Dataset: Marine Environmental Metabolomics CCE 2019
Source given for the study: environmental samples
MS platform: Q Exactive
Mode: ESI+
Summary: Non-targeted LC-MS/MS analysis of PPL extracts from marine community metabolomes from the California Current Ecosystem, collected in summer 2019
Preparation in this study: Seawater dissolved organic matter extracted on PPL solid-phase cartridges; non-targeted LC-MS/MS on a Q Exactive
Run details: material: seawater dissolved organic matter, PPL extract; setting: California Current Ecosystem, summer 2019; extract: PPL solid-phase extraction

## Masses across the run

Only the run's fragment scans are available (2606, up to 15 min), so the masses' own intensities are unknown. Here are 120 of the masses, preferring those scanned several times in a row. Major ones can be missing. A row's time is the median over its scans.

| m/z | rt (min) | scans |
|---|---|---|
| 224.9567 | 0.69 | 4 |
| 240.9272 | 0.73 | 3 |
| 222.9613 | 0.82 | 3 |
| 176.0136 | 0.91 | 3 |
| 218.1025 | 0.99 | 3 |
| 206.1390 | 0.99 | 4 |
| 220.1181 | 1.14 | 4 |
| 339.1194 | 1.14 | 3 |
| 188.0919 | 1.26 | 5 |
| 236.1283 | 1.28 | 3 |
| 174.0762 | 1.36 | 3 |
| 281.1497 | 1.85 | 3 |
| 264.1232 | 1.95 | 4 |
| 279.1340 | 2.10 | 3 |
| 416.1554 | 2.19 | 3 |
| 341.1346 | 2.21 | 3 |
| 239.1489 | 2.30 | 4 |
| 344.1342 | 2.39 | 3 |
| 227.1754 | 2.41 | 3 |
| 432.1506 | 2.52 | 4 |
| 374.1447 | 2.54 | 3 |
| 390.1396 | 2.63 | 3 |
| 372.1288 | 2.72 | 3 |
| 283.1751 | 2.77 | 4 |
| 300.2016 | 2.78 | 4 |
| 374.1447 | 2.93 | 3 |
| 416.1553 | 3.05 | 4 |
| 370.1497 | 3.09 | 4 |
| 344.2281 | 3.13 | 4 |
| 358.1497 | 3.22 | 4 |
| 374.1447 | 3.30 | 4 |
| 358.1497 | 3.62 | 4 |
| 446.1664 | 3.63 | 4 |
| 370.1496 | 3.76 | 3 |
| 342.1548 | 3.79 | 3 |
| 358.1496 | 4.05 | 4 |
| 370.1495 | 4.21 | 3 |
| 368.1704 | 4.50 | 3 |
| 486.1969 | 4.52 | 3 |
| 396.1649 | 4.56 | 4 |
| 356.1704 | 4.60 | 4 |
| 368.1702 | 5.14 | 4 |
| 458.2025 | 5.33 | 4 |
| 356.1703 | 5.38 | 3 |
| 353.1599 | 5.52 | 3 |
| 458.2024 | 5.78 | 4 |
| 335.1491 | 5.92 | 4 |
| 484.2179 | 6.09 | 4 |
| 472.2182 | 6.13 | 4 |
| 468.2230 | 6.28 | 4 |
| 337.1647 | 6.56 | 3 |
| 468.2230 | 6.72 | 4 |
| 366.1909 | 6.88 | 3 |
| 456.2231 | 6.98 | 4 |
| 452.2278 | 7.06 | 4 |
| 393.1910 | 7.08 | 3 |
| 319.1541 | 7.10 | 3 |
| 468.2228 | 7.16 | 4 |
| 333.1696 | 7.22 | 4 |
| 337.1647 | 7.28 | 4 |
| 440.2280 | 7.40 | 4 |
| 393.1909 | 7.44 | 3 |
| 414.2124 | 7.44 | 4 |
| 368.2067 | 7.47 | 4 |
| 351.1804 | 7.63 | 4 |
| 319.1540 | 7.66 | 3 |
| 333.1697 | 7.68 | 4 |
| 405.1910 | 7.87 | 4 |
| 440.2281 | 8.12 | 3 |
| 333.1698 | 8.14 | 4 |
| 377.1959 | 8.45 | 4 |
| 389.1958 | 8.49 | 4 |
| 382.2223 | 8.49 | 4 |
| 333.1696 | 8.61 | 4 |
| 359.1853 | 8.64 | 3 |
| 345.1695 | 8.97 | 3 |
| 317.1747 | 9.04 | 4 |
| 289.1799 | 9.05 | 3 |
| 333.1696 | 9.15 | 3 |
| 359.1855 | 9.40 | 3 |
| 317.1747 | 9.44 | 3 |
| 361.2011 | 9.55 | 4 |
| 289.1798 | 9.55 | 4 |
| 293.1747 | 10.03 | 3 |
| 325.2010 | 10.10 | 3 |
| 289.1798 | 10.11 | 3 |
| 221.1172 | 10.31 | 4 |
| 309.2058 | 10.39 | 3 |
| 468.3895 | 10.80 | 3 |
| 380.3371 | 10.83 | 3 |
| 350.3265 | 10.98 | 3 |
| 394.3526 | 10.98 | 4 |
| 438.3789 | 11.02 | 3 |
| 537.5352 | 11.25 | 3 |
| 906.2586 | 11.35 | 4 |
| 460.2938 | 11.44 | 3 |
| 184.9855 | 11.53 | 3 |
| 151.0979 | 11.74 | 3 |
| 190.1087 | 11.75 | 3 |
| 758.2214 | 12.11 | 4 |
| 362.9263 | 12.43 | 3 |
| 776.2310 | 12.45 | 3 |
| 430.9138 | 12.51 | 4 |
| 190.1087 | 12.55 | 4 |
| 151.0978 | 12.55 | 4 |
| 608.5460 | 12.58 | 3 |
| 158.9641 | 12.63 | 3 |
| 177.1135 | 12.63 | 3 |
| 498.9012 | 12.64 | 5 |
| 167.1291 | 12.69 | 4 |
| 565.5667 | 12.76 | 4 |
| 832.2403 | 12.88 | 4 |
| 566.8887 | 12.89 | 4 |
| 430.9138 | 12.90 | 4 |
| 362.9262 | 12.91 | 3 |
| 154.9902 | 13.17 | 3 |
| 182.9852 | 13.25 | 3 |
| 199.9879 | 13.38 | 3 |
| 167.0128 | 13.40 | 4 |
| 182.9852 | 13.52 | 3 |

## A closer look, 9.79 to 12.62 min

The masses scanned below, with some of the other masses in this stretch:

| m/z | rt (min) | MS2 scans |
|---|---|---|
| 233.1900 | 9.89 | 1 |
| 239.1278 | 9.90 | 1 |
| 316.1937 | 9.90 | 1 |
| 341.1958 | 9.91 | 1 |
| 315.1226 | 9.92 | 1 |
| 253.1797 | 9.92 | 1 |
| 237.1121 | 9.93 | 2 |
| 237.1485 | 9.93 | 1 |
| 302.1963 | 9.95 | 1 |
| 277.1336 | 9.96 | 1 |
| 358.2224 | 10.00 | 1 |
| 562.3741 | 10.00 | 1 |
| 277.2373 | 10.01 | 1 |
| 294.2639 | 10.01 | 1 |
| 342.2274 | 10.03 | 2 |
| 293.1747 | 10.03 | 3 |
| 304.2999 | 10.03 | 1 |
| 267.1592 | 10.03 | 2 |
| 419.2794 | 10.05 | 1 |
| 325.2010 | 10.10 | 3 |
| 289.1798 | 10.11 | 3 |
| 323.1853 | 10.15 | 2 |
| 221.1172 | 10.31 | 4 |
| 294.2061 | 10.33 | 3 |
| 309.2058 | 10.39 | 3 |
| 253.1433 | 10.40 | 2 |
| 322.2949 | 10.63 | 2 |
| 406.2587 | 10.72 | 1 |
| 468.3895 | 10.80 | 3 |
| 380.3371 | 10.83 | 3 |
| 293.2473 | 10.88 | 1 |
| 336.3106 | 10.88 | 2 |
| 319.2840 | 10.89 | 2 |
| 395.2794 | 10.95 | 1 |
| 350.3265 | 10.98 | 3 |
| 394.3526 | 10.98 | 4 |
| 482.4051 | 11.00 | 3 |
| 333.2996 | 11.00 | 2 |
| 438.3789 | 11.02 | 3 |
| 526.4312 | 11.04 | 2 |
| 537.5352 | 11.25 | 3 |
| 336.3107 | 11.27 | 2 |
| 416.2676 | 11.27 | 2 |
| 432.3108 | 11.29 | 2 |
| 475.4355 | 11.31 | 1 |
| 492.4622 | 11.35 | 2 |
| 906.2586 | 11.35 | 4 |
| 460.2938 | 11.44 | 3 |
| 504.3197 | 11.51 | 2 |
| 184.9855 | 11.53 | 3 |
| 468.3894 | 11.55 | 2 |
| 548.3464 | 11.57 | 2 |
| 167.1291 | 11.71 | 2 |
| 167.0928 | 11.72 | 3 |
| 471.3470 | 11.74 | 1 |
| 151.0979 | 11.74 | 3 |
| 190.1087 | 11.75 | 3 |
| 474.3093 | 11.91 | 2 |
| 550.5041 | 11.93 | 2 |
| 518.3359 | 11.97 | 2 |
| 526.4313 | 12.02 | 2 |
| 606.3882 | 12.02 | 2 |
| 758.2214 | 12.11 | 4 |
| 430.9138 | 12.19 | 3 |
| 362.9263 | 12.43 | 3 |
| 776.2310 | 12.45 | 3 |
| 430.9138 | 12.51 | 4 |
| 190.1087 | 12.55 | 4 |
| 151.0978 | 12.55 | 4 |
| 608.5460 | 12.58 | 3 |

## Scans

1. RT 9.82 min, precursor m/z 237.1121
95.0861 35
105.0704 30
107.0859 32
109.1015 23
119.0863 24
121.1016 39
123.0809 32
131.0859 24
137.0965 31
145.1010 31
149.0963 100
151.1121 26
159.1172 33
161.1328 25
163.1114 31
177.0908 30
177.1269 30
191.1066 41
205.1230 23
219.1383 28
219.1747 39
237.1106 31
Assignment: Losses from the precursor: CH2O2 to 191.1066, C2H4O2 to 177.0908, C2H2O3 to 163.1114, C5H8O4 to 105.0704. Likely formula C13H16O4 ([M+H]+, ion C13H17O4+). Estimated probability 0.82.

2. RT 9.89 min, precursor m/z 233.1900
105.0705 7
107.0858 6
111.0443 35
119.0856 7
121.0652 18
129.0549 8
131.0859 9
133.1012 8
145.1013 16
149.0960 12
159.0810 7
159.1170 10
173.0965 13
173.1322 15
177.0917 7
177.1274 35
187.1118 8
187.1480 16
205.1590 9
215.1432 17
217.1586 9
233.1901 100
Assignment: Losses from the precursor: C2H4 to 205.1590, C2H6O to 187.1480, C4H8 to 177.1274. The ion is C16H25O+. Estimated probability 1.00.

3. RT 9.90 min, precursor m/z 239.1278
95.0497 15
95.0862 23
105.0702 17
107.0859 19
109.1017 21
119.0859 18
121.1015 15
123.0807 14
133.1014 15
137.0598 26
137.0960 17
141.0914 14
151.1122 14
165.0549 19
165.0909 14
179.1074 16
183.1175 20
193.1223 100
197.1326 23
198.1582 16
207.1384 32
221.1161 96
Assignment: Losses from the precursor: CH2O2 to 193.1223, C2H4O2 to 179.1074, C5H8O4 to 107.0859. Likely formula C13H18O4 ([M+H]+, ion C13H19O4+). Estimated probability 0.85.

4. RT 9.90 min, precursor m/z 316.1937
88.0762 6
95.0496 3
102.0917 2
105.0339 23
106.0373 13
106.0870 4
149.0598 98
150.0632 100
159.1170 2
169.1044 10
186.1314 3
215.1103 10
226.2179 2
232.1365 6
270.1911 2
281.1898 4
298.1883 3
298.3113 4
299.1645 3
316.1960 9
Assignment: Ion formula probably C16H30NO3S+. A better scan would help confirm this. Estimated probability 0.86.

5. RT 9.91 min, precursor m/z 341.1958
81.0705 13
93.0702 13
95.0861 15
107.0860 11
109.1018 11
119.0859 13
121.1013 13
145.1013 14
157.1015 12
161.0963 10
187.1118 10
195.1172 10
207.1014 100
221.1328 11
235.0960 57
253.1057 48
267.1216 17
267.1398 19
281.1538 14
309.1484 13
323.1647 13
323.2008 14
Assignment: Ion formula probably C18H29O6+. Estimated probability 0.51.

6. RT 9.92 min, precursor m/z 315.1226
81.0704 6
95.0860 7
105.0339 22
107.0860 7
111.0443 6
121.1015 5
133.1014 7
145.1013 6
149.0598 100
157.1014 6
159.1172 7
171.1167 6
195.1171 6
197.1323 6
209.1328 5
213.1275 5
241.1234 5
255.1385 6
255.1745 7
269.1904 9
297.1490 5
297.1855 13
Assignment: Likely Diethylene glycol dibenzoate, O=C(OCCOCCOC(=O)c1ccccc1)c1ccccc1 or a close isomer (C18H18O5, [M+H]+). Estimated probability 0.77.
Chance of each structure for C18H18O5 [M+H]+:
  0.30 Diethylene glycol dibenzoate, O=C(OCCOCCOC(=O)c1ccccc1)c1ccccc1
  0.70 not listed

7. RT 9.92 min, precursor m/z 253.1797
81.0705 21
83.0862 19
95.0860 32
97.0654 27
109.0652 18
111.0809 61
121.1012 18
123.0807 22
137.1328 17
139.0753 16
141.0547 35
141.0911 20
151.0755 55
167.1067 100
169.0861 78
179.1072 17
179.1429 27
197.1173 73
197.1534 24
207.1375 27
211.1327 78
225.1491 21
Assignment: Losses from the precursor: C2H4 to 225.1491, C3H6 to 211.1327, C2H6O to 207.1375, C4H8 to 197.1173. Fragment formulas: 211.1327 C12H19O3+, 197.1173 C11H17O3+, 169.0861 C9H13O3+, 167.1067 C10H15O2+, 151.0755 C9H11O2+, 111.0809 C7H11O+. Likely formula C15H24O3 ([M+H]+, ion C15H25O3+). Estimated probability 0.73.

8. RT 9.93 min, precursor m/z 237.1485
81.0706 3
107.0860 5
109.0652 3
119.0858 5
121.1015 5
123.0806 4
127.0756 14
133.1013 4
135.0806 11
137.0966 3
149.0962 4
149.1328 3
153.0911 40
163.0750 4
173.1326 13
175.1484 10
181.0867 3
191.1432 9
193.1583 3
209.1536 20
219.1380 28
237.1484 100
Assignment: Losses from the precursor: H2O to 219.1380, CO to 209.1536, CH2O2 to 191.1432, CH2O2 + H2O to 173.1326. Likely formula C14H20O3 ([M+H]+, ion C14H21O3+). Estimated probability 0.71.

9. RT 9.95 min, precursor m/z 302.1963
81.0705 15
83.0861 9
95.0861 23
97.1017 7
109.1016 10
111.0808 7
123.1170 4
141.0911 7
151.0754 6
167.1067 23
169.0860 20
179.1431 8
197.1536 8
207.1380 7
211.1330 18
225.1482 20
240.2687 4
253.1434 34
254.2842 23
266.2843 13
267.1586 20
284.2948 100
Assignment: Losses from the precursor: C3H9NO2 to 211.1330. Likely formula C15H24O5 ([M+NH4]+, ion C15H28NO5+).

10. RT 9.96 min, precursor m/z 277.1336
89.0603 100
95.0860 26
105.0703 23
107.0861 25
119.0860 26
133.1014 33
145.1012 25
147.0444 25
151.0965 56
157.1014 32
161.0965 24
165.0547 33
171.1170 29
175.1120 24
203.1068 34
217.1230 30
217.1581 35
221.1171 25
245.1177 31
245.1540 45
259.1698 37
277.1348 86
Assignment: Low-mass fragments fit 171.1170 C13H15+, 157.1014 C12H13+, 133.1014 C10H13+, 119.0860 C9H11+, 89.0603 C4H9O2+. No formula scored well. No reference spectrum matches.

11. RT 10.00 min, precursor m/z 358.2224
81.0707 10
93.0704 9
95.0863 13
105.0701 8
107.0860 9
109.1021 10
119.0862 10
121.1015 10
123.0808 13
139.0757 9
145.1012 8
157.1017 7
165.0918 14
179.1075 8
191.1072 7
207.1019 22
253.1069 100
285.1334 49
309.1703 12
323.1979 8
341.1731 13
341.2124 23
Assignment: Ion formula probably C18H32NO6+. A better scan would help confirm this.

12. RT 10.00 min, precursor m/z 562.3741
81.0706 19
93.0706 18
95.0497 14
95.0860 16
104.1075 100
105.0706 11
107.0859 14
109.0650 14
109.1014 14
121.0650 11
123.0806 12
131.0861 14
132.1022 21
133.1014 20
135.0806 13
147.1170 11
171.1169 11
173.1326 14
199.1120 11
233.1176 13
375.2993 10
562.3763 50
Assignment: Ion formula probably C32H52NO7+. Estimated probability 0.85.

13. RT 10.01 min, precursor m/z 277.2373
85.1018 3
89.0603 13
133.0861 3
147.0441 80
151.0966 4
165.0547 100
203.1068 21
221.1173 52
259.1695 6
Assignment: The ion is C15H33O4+. Some main peaks are unassigned, so the spectrum may be mixed.

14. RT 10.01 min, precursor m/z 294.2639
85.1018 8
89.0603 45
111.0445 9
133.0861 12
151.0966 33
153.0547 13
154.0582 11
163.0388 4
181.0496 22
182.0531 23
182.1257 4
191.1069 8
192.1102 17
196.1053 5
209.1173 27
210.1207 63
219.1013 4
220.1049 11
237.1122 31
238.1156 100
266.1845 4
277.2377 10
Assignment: Likely formula C15H32O4 ([M+NH4]+, ion C15H36NO4+). Some main peaks are unassigned, so the spectrum may be mixed.

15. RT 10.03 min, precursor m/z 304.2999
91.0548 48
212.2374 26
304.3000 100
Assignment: Assigned product ions: 212.2374 C14H30N+, 91.0548 C7H7+. [M]+ of C21H38N: Benzododecinium, CCCCCCCCCCCC[N+](C)(C)Cc1ccccc1, or an isomer much like it. Estimated probability 0.97. Likely class: Benzene and substituted derivatives.

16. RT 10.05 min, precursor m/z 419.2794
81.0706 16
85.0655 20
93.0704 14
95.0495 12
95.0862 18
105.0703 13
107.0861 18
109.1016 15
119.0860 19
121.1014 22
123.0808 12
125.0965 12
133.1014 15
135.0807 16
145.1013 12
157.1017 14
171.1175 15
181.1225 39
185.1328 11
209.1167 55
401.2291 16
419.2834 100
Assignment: Low-mass fragments fit 121.1014 C9H13+, 119.0860 C9H11+, 107.0861 C8H11+, 95.0862 C7H11+, 85.0655 C5H9O+. No formula scored well. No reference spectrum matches.

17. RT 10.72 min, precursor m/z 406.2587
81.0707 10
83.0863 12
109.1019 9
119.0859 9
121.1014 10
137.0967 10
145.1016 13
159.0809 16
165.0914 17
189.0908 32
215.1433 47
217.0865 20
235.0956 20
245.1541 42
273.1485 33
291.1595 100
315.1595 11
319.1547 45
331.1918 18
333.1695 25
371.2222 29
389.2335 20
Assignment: Peaks explained: 319.1547 C18H23O5+, 291.1595 C17H23O4+, 215.1433 C15H19O+. Likely formula C23H32O5 ([M+NH4]+, ion C23H36NO5+). Estimated probability 0.98.

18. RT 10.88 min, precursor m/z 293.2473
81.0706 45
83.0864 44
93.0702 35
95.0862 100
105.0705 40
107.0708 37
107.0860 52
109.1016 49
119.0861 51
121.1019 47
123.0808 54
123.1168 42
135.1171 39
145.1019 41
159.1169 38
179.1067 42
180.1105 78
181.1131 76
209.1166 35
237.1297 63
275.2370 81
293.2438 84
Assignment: Likely formula C19H32O2 ([M+H]+, ion C19H33O2+). Estimated probability 1.00.
Chance of each structure for C19H32O2 [M+H]+:
  0.45 Androstane-3,17-diol, CC12CCC3C(CCC4CC(O)CCC43C)C1CCC2O
  0.55 not listed

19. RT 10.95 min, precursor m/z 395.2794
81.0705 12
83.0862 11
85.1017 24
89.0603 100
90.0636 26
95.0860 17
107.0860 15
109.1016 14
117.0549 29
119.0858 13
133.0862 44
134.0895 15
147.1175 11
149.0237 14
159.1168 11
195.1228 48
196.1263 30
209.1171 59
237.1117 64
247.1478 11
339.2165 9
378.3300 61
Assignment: Likely formula C23H38O5 ([M+H]+, ion C23H39O5+). Estimated probability 0.90.

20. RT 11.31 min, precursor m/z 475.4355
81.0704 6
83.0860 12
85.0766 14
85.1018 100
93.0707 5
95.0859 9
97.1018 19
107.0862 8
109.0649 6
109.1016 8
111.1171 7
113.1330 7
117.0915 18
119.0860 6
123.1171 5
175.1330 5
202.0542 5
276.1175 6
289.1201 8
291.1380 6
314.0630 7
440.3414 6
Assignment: The ion is C28H59O5+. This ion alone may not settle the call. Estimated probability 0.95.

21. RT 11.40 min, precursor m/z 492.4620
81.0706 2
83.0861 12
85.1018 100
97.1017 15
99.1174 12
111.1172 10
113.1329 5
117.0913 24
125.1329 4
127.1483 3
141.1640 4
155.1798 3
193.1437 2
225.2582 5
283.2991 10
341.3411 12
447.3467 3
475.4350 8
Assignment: Assigned product ions: 117.0913 C6H13O2+, 111.1172 C8H15+, 99.1174 C7H15+, 97.1017 C7H13+, 85.1018 C6H13+, 83.0861 C6H11+. Tentatively CCCCCCCCCCCCCCCCOCC(C)OCC(C)OCC(C)OCC(C)O or a related isomer (C28H58O5, [M+NH4]+). Estimated probability 0.63. Likely class: Organooxygen compounds.

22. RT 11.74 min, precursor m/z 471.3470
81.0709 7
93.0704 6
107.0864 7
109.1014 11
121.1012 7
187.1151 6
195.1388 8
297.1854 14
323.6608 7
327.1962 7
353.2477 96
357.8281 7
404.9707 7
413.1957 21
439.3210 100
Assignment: The ion is C30H47O4+. Estimated probability 1.00.

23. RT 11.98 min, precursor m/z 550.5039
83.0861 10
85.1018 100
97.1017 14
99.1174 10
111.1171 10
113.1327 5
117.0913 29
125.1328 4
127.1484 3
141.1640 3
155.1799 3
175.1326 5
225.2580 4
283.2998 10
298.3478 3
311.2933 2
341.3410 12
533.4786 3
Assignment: Likely formula C31H64O6 ([M+NH4]+, ion C31H68NO6+). Estimated probability 0.95. Likely class: Organooxygen compounds.
Chance of each structure for C31H64O6 [M+NH4]+:
  0.19 CCCCCCCCCCCCCCCCOCC(C)OCC(C)OCC(C)OCC(C)OCC(C)O (in silico)
  0.81 not listed

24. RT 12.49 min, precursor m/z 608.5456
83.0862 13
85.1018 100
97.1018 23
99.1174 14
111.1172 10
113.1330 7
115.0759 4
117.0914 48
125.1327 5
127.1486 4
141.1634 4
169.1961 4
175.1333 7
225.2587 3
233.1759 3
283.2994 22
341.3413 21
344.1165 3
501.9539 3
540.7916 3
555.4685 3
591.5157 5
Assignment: Likely formula C34H70O7 ([M+NH4]+, ion C34H74NO7+). Estimated probability 0.96. Likely class: Organooxygen compounds.
Chance of each structure for C34H70O7 [M+NH4]+:
  0.21 CCCCCCCCCCCCCCCCOCC(C)OCC(C)OCC(C)OCC(C)OCC(C)OCC(C)O (in silico)
  0.79 not listed

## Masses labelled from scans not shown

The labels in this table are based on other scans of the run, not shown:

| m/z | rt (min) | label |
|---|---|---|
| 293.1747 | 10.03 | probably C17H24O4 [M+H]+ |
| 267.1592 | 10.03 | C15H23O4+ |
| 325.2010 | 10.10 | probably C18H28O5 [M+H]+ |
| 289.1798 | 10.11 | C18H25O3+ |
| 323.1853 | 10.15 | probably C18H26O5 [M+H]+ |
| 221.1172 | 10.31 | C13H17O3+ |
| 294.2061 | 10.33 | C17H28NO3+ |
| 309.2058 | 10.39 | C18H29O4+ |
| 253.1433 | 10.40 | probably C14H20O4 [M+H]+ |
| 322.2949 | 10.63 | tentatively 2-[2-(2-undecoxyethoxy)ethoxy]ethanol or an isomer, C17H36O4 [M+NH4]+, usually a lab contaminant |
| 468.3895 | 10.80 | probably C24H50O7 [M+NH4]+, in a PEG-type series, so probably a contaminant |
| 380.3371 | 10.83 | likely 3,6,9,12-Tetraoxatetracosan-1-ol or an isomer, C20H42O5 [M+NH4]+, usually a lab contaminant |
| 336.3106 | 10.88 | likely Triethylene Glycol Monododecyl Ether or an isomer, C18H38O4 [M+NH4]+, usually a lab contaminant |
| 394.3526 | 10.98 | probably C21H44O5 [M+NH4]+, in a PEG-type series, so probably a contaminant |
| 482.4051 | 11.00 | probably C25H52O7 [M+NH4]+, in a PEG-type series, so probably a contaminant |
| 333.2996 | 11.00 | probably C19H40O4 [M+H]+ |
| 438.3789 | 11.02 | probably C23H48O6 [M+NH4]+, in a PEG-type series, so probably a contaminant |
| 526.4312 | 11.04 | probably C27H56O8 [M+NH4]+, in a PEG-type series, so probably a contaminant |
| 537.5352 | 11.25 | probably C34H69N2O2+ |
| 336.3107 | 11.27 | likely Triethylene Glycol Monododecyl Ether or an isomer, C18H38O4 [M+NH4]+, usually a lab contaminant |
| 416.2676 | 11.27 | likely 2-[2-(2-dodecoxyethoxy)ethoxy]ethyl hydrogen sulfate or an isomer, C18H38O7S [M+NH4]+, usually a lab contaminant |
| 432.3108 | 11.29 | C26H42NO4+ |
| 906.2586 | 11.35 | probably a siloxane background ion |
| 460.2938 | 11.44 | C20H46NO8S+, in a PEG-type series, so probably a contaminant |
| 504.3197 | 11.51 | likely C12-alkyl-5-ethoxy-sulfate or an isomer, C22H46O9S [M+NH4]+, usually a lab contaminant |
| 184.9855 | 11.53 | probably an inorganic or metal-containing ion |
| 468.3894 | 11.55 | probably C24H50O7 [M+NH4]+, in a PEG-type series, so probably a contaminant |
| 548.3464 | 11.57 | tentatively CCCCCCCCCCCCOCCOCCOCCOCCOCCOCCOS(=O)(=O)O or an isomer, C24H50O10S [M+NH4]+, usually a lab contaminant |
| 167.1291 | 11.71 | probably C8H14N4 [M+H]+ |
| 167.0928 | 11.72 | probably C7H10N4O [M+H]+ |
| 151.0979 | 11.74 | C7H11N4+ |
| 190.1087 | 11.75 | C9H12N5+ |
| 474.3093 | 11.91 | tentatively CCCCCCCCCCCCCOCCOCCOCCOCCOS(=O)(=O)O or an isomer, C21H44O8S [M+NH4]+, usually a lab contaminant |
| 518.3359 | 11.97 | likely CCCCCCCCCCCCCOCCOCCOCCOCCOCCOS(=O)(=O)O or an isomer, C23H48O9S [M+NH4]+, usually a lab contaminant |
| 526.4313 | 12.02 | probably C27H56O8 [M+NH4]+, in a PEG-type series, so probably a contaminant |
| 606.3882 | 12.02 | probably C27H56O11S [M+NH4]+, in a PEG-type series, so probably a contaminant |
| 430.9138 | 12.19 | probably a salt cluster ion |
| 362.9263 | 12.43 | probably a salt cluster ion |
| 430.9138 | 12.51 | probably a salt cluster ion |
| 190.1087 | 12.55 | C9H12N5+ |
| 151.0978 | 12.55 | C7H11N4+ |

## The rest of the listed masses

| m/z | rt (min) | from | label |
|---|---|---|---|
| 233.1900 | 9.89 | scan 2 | C16H25O+ |
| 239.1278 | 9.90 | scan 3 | probably C13H18O4 [M+H]+ |
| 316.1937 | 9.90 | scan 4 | tentatively C16H30NO3S+ |
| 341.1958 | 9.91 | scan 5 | tentatively C18H29O6+ |
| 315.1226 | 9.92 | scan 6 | likely Diethylene glycol dibenzoate or an isomer, C18H18O5 [M+H]+, usually a lab contaminant |
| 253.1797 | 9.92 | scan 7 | probably C15H24O3 [M+H]+ |
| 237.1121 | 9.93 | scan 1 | probably C13H16O4 [M+H]+ |
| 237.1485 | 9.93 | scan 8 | probably C14H20O3 [M+H]+ |
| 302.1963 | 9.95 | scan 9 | probably C15H24O5 [M+NH4]+ |
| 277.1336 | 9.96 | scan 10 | unassigned |
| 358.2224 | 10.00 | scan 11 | tentatively C18H32NO6+ |
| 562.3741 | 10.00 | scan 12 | tentatively C32H52NO7+ |
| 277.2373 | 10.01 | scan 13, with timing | probably [M+H]+ of the molecule that gives 294.2639 (C15H32O4) |
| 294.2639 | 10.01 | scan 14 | probably C15H32O4 [M+NH4]+ (the spectrum may be mixed) |
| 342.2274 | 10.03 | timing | probably [M+NH4]+ of the molecule that gives 325.2010 (C18H28O5) |
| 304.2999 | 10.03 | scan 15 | Benzododecinium or an isomer, C21H38N [M]+, usually a lab contaminant |
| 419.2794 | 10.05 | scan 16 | unassigned |
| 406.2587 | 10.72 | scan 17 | probably C23H32O5 [M+NH4]+ |
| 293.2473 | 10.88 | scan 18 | probably C19H32O2 [M+H]+ |
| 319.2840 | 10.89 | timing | probably [M+H]+ of the molecule that gives 336.3106 (likely Triethylene Glycol Monododecyl Ether or an isomer), usually a lab contaminant |
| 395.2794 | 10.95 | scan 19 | probably C23H38O5 [M+H]+ |
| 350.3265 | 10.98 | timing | probably [M+NH4]+ of the molecule that gives 333.2996 (C19H40O4) |
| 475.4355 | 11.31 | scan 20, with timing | probably [M+H]+ of the molecule that gives 492.4622 (tentatively CCCCCCCCCCCCCCCCOCC(C)OCC(C)OCC(C)OCC(C)O or an isomer), usually a lab contaminant |
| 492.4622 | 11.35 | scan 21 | tentatively CCCCCCCCCCCCCCCCOCC(C)OCC(C)OCC(C)OCC(C)O or an isomer, C28H58O5 [M+NH4]+, usually a lab contaminant |
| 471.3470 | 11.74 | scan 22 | C30H47O4+ |
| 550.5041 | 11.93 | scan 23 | probably C31H64O6 [M+NH4]+ |
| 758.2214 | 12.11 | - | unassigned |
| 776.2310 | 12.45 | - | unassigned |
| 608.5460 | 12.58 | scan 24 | probably C34H70O7 [M+NH4]+ |

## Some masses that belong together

- At 10.01 min, 2 masses probably come from one molecule, C15H32O4: 294.2639 [M+NH4]+ and 277.2373 [M+H]+.
- At 10.10 min, 2 masses probably come from one molecule, C18H28O5: 325.2010 [M+H]+ and 342.2274 [M+NH4]+.
- At 10.88 min, 2 masses probably come from one molecule, likely Triethylene Glycol Monododecyl Ether or an isomer (C18H38O4), usually a lab contaminant: 336.3106 [M+NH4]+ and 319.2840 [M+H]+.
- At 11.00 min, 2 masses probably come from one molecule, C19H40O4: 333.2996 [M+H]+ and 350.3265 [M+NH4]+.
- At 11.35 min, 2 masses probably come from one molecule, tentatively CCCCCCCCCCCCCCCCOCC(C)OCC(C)OCC(C)OCC(C)O or an isomer (C28H58O5), usually a lab contaminant: 492.4622 [M+NH4]+ and 475.4355 [M+H]+.